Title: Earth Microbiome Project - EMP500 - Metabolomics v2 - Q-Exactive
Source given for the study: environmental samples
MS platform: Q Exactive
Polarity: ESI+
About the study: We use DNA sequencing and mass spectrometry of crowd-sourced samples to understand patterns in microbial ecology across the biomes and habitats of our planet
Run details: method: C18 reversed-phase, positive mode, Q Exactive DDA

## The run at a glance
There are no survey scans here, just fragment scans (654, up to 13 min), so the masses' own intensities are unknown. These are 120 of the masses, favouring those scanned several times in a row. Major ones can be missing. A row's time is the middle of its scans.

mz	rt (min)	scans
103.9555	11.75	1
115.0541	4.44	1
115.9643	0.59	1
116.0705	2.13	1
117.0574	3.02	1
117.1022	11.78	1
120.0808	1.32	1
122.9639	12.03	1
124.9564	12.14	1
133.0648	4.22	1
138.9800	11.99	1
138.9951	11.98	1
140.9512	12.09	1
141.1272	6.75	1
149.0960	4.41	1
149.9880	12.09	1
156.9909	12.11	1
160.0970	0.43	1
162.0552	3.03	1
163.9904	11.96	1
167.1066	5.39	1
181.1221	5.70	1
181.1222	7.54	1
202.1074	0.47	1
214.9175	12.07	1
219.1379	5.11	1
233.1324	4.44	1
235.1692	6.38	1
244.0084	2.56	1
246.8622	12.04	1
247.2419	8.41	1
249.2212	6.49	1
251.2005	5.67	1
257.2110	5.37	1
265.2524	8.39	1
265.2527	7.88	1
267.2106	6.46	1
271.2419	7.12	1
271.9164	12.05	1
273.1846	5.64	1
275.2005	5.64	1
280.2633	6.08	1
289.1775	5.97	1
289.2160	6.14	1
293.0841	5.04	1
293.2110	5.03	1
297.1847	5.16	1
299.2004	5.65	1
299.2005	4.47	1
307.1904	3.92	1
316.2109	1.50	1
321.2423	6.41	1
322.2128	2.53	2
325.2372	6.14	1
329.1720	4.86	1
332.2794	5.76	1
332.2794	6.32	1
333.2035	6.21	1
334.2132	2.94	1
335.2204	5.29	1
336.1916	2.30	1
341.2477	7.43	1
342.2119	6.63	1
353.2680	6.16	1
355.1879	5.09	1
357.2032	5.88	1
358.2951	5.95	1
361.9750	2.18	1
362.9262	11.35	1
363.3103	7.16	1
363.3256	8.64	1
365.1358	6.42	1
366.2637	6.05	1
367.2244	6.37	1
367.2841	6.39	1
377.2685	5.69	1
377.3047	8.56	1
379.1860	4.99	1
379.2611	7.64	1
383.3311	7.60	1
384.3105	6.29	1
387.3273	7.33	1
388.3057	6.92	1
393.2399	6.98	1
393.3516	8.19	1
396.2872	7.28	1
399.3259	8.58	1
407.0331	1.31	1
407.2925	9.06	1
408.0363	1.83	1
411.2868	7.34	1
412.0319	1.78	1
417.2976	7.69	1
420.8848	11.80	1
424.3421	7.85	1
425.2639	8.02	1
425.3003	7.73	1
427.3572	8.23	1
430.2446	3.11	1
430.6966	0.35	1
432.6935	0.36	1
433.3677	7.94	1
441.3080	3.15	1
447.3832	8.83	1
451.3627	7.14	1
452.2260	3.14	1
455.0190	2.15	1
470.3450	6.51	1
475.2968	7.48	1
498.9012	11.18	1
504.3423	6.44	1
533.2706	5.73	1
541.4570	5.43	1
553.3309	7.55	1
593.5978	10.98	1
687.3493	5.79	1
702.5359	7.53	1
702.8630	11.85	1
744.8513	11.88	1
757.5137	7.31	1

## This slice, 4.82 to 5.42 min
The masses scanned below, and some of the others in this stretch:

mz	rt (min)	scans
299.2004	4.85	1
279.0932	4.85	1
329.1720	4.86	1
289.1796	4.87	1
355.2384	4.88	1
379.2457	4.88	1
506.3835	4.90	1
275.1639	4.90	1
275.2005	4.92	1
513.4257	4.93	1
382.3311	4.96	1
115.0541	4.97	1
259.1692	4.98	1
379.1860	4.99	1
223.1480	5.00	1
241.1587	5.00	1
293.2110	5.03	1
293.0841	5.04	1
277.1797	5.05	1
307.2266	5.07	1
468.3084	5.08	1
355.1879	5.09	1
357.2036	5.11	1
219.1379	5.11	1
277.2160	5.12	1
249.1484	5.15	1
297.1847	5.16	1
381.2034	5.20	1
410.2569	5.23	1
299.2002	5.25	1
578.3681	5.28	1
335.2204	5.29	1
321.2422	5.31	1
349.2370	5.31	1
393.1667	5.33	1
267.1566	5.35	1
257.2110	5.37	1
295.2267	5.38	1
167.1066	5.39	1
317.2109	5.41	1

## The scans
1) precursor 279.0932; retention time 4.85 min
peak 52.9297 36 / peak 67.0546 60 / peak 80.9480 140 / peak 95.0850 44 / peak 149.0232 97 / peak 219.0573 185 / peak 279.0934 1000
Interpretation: The ion is C18H16OP+.

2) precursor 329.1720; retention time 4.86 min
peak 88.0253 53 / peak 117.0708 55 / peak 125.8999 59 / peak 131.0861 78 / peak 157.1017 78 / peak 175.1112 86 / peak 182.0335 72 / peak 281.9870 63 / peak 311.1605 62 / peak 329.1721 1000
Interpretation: Best ion formula, uncertain: C18H26NaO4+. (p = 0.67).
Peaks: 117.0708 C9H9+ | 131.0861 C10H11+ | 157.1017 C12H13+ | 175.1112 C12H15O+ | 329.1721 C18H26NaO4+ precursor
Chance of each structure for C18H26O4 [M+Na]+: Latanoprost Lactol, OC(CCc1ccccc1)CCC1C(O)CC2OC(O)CC21 11% | other 89%

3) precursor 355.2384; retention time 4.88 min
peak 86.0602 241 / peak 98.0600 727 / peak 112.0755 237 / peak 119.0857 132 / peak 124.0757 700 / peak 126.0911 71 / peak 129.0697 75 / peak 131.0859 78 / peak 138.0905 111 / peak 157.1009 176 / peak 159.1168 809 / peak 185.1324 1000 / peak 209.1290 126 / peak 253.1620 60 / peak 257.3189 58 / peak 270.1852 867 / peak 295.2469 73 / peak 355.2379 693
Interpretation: Best ion formula, uncertain: C22H31N2O2+. A better scan would help confirm this. (p = 0.76).
Peaks: 86.0602 C4H8NO+ | 98.0600 C5H8NO+ | 112.0755 C6H10NO+ | 119.0857 C9H11+ | 124.0757 C7H10NO+ | 126.0911 C7H12NO+ | 129.0697 C10H9+ | 131.0859 C10H11+ | 138.0905 C8H12NO+ | 157.1009 C12H13+ | 159.1168 C12H15+ | 185.1324 C14H17+ | 209.1290 C11H17N2O2+ | 270.1852 C18H24NO+ loss of C4H7NO | 355.2379 C22H31N2O2+ precursor

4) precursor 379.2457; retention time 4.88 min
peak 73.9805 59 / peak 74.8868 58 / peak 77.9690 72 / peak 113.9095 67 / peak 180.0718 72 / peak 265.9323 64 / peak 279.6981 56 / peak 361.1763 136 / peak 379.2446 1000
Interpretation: Best ion formula, uncertain: C20H36NaO5+. This ion alone may not settle the call.

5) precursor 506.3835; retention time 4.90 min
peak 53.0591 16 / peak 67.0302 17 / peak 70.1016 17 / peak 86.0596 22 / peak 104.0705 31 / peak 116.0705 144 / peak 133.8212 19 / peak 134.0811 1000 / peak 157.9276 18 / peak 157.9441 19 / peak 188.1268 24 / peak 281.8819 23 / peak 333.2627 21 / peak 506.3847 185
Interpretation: Best ion formula, uncertain: C30H52NO5+. (p = 0.76).
Peaks: 116.0705 C5H10NO2+ | 134.0811 C5H12NO3+ | 506.3847 C30H52NO5+ precursor

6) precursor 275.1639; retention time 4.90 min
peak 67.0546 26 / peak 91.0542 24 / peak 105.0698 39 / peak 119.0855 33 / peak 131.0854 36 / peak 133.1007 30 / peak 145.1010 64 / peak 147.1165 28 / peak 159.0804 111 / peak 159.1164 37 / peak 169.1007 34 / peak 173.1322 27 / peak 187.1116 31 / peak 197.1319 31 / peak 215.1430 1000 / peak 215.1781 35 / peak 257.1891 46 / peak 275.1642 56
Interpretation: The ion is C17H23O3+. (p = 1.00).
Peaks: 145.1010 C11H13+ | 159.0804 C11H11O+ | 215.1430 C15H19O+ loss of C2H4O2 | 275.1642 C17H23O3+ precursor

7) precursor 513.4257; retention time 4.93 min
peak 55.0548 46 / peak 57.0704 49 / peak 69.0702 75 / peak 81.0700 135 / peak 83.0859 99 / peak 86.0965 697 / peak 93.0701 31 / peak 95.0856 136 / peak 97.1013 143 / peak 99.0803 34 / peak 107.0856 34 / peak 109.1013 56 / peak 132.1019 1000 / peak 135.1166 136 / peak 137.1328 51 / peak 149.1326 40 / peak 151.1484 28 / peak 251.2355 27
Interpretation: The ion is C29H57N2O5+. (p = 0.94). Likely class: Carboxylic acids and derivatives.
Peaks: 55.0548 C4H7+ | 57.0704 C4H9+ | 69.0702 C5H9+ | 81.0700 C6H9+ | 83.0859 C6H11+ | 86.0965 C5H12N+ | 95.0856 C7H11+ | 97.1013 C7H13+ | 109.1013 C8H13+ | 132.1019 C6H14NO2+ | 135.1166 C10H15+ | 137.1328 C10H17+

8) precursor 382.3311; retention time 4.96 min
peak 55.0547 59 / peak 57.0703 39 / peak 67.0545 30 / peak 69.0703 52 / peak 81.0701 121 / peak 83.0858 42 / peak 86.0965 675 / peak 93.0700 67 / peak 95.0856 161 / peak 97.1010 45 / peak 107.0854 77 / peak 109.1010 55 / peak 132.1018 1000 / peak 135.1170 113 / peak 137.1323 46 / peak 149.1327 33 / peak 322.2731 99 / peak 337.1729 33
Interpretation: Likely formula C23H43NO3 ([M+H]+, ion C23H44NO3+). (p = 0.93).
Peaks: 55.0547 C4H7+ | 69.0703 C5H9+ | 81.0701 C6H9+ | 83.0858 C6H11+ | 86.0965 C5H12N+ | 93.0700 C7H9+ | 95.0856 C7H11+ | 97.1010 C7H13+ | 107.0854 C8H11+ | 109.1010 C8H13+ | 132.1018 C6H14NO2+ | 135.1170 C10H15+ | 137.1323 C10H17+ | 322.2731 C20H36NO2+ loss of C3H8O

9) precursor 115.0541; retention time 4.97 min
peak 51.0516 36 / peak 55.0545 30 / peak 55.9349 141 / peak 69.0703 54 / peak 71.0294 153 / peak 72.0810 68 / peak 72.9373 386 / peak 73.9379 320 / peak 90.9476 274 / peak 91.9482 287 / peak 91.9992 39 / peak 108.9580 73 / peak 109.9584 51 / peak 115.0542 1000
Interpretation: Best ion formula, uncertain: C9H7+. This ion alone may not settle the call. Some main peaks are unassigned, so the spectrum may be mixed.

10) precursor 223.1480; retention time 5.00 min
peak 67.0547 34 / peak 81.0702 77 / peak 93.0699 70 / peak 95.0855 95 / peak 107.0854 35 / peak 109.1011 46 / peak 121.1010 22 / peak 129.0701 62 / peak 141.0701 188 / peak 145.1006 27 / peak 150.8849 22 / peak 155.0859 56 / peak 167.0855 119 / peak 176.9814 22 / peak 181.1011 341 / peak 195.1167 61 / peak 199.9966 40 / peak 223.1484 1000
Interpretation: The ion is C17H19+. (p = 0.99).
Peaks: 67.0547 C5H7+ | 81.0702 C6H9+ | 93.0699 C7H9+ | 95.0855 C7H11+ | 107.0854 C8H11+ | 109.1011 C8H13+ | 121.1010 C9H13+ | 129.0701 C10H9+ loss of C7H10 | 141.0701 C11H9+ loss of C6H10 | 145.1006 C11H13+ loss of C6H6 | 155.0859 C12H11+ loss of C5H8 | 167.0855 C13H11+ loss of C4H8 | 181.1011 C14H13+ loss of C3H6 | 195.1167 C15H15+ loss of C2H4 | 223.1484 C17H19+ precursor

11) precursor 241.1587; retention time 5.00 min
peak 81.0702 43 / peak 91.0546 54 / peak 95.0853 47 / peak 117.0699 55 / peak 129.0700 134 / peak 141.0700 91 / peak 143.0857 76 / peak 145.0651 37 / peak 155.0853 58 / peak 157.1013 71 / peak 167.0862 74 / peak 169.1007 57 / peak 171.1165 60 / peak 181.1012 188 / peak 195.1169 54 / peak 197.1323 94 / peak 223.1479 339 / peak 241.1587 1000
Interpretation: The ion is C17H21O+. (p = 0.99).
Peaks: 81.0702 C6H9+ | 91.0546 C7H7+ | 95.0853 C7H11+ | 117.0699 C9H9+ | 129.0700 C10H9+ | 141.0700 C11H9+ | 143.0857 C11H11+ loss of C6H10O | 145.0651 C10H9O+ loss of C7H12 | 155.0853 C12H11+ loss of C5H10O | 157.1013 C12H13+ loss of C5H8O | 167.0862 C13H11+ loss of C4H10O | 169.1007 C13H13+ loss of C4H8O | 171.1165 C13H15+ loss of C4H6O | 181.1012 C14H13+ loss of C3H8O | 195.1169 C15H15+ loss of C2H6O | 197.1323 C15H17+ loss of C2H4O | 223.1479 C17H19+ loss of H2O | 241.1587 C17H21O+ precursor

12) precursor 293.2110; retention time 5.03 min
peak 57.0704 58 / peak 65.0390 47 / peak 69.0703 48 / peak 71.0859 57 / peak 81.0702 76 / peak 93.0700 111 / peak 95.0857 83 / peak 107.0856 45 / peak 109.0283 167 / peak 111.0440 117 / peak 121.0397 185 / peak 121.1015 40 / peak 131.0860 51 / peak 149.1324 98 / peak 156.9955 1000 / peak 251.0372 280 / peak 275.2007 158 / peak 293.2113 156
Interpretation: The ion is C18H29O3+. Some main peaks are unassigned, so the spectrum may be mixed.

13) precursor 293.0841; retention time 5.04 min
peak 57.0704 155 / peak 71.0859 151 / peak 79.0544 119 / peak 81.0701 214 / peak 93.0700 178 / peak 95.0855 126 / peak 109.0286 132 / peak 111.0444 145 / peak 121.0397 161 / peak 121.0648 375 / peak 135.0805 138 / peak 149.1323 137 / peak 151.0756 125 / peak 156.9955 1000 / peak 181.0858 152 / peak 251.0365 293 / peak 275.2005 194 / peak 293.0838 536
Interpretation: Likely formula C15H16O4S ([M+H]+, ion C15H17O4S+). (p = 0.78).
Peaks: 57.0704 C4H9+ | 71.0859 C5H11+ | 79.0544 C6H7+ | 81.0701 C6H9+ | 93.0700 C7H9+ | 95.0855 C7H11+ | 109.0286 C6H5O2+ | 111.0444 C6H7O2+ | 121.0648 C8H9O+ | 135.0805 C9H11O+ | 151.0756 C9H11O2+ | 156.9955 C6H5O3S+ | 181.0858 C10H13O3+ | 251.0365 C12H11O4S+ loss of C3H6 | 293.0838 C15H17O4S+ precursor
Chance of each structure for C15H16O4S [M+H]+: 4-((4-Isopropoxyphenyl)sulfonyl)phenol, CC(C)Oc1ccc(S(=O)(=O)c2ccc(O)cc2)cc1 35% | 4-(4-hydroxyphenyl)sulfonyl-2-propan-2-ylphenol, CC(C)c1cc(S(=O)(=O)c2ccc(O)cc2)ccc1O 10% | 4-(4-hydroxyphenyl)sulfonyl-3-propan-2-ylphenol, CC(C)c1cc(O)ccc1S(=O)(=O)c1ccc(O)cc1 5% | other 50%

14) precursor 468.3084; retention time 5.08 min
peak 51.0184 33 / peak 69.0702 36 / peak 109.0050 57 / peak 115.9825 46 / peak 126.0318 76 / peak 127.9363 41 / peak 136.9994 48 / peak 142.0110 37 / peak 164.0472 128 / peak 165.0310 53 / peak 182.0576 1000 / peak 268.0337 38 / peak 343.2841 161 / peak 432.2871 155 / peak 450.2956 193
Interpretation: The ion is C22H47NO7P+. (p = 0.94).
Peaks: 109.0050 C2H6O3P+ | 126.0318 C2H9NO3P+ | 136.9994 C3H6O4P+ | 164.0472 C5H11NO3P+ | 165.0310 C5H10O4P+ | 182.0576 C5H13NO4P+ | 343.2841 C20H39O4+ | 432.2871 C22H43NO5P+ loss of 2 H2O

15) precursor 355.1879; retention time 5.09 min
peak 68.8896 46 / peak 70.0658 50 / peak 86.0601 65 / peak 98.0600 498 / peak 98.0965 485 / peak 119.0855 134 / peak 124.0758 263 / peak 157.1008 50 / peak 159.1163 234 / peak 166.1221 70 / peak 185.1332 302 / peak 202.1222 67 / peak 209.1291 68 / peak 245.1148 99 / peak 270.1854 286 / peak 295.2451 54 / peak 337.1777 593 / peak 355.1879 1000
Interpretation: Best ion formula, uncertain: C20H28NaO4+.

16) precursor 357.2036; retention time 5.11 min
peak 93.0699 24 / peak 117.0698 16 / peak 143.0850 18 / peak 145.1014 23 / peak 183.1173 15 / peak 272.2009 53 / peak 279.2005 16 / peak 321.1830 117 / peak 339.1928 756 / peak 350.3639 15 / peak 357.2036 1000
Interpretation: Best ion formula, uncertain: C20H30NaO4+. (p = 0.72).
Peaks: 339.1928 C20H28NaO3+ loss of H2O | 357.2036 C20H30NaO4+ precursor

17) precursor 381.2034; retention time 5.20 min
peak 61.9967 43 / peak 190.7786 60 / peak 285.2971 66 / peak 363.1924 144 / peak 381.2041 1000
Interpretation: Best ion formula, uncertain: C22H30NaO4+. A better scan would help confirm this.

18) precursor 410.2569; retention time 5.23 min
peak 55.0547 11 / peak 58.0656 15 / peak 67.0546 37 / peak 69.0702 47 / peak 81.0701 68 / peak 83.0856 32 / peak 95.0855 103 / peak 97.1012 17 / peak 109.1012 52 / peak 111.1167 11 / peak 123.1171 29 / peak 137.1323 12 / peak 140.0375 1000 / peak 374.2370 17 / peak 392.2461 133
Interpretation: Ion C19H40NO6S+; neutral C19H39NO6S, RDBE 1; structure open.
Peaks: 69.0702 C5H9+ | 81.0701 C6H9+ | 95.0855 C7H11+ | 109.1012 C8H13+ | 140.0375 C3H10NO3S+ | 392.2461 C19H38NO5S+ loss of H2O

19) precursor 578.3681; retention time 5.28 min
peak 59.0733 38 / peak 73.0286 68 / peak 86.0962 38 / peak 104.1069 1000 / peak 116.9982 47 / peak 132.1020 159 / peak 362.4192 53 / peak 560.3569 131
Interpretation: Best ion formula, uncertain: C32H52NO8+. (p = 0.52).
Peaks: 73.0286 C3H5O2+ | 104.1069 C5H14NO+ | 132.1020 C6H14NO2+ | 560.3569 C32H50NO7+ loss of H2O

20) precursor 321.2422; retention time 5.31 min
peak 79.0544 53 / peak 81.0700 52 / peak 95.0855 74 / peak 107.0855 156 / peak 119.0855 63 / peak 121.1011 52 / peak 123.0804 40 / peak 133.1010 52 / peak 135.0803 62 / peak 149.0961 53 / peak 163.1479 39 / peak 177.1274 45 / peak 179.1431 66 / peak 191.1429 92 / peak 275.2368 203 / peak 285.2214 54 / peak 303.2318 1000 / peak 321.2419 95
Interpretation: [M+H]+ of C20H32O3; a weak lead is 12,15-Epoxy-13,14-dimethyloctadeca-12,14,16-trienoic acid, CC=Cc1oc(CCCCCCCCCCC(=O)O)c(C)c1C or something close to it. (p = 0.56).
Peaks: 79.0544 C6H7+ | 81.0700 C6H9+ | 95.0855 C7H11+ | 107.0855 C8H11+ | 119.0855 C9H11+ | 121.1011 C9H13+ | 123.0804 C8H11O+ | 133.1010 C10H13+ | 135.0803 C9H11O+ | 149.0961 C10H13O+ | 177.1274 C12H17O+ | 179.1431 C12H19O+ | 191.1429 C13H19O+ | 275.2368 C19H31O+ loss of CH2O2 | 285.2214 C20H29O+ loss of 2 H2O | 303.2318 C20H31O2+ loss of H2O | 321.2419 C20H33O3+ precursor

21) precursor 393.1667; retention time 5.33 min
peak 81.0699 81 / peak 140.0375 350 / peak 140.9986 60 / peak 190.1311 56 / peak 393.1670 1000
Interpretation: The ion is C22H26NaO5+. This ion alone may not settle the call.

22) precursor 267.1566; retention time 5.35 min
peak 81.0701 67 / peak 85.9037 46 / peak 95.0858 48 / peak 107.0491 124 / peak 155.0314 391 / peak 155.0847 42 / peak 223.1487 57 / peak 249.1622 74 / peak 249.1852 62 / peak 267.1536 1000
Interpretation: Fragments with one fitting formula: 95.0858 C7H11+, 81.0701 C6H9+.

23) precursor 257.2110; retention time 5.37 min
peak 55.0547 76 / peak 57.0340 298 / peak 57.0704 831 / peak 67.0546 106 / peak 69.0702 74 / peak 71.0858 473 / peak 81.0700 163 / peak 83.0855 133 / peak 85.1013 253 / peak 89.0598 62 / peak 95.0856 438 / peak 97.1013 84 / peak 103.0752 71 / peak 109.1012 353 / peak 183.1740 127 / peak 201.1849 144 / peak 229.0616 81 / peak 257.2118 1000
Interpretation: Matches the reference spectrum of MG 12:0: C15H30O4, ion [M+H-H2O]+.
Peaks: 55.0547 C4H7+ | 57.0340 C3H5O+ | 57.0704 C4H9+ | 67.0546 C5H7+ | 69.0702 C5H9+ | 71.0858 C5H11+ | 81.0700 C6H9+ | 83.0855 C6H11+ | 85.1013 C6H13+ | 95.0856 C7H11+ | 97.1013 C7H13+ | 103.0752 C5H11O2+ | 109.1012 C8H13+ | 183.1740 C12H23O+ loss of C3H6O2 | 201.1849 C12H25O2+ loss of C3H4O | 257.2118 C15H29O3+ precursor

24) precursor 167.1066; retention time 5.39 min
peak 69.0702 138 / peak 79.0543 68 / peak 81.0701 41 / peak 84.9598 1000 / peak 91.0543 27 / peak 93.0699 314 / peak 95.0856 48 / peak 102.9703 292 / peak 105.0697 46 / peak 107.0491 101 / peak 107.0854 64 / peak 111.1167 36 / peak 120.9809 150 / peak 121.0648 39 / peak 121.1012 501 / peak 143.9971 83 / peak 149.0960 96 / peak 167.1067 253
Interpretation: The ion is C10H15O2+. Some main peaks are unassigned, so the spectrum may be mixed.

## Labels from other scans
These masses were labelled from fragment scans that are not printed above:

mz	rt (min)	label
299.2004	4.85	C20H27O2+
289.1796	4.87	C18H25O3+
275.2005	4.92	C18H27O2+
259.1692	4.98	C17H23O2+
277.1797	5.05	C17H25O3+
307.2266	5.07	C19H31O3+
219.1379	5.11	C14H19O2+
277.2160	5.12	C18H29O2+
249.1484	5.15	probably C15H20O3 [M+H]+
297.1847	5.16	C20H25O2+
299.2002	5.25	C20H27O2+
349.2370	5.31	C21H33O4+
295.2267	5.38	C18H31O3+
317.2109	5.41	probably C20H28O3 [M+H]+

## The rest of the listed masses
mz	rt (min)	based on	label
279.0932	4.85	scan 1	probably C18H16OP+
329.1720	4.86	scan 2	tentatively C18H26NaO4+
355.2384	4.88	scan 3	tentatively C22H31N2O2+
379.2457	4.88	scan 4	tentatively C20H36NaO5+
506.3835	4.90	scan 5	tentatively C30H52NO5+
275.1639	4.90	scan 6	C17H23O3+
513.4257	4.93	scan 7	C29H57N2O5+
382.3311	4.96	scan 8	probably C23H43NO3 [M+H]+
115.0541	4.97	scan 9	tentatively C9H7+ (the spectrum may be mixed)
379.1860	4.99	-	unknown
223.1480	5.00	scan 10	C17H19+
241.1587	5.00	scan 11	C17H21O+
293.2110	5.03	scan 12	probably C18H29O3+ (the spectrum may be mixed)
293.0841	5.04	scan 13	probably C15H16O4S [M+H]+
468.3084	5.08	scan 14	C22H47NO7P+
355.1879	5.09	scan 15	tentatively C20H28NaO4+
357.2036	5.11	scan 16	tentatively C20H30NaO4+
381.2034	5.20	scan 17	tentatively C22H30NaO4+
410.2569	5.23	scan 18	C19H40NO6S+
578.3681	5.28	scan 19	tentatively C32H52NO8+
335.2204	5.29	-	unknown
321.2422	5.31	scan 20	tentatively 12,15-Epoxy-13,14-dimethyloctadeca-12,14,16-trienoic acid or an isomer, C20H32O3 [M+H]+
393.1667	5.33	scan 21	probably C22H26NaO5+
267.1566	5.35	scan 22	unknown
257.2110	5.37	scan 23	putatively MG 12:0, C15H30O4 [M+H-H2O]+
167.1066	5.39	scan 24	probably C10H15O2+ (the spectrum may be mixed)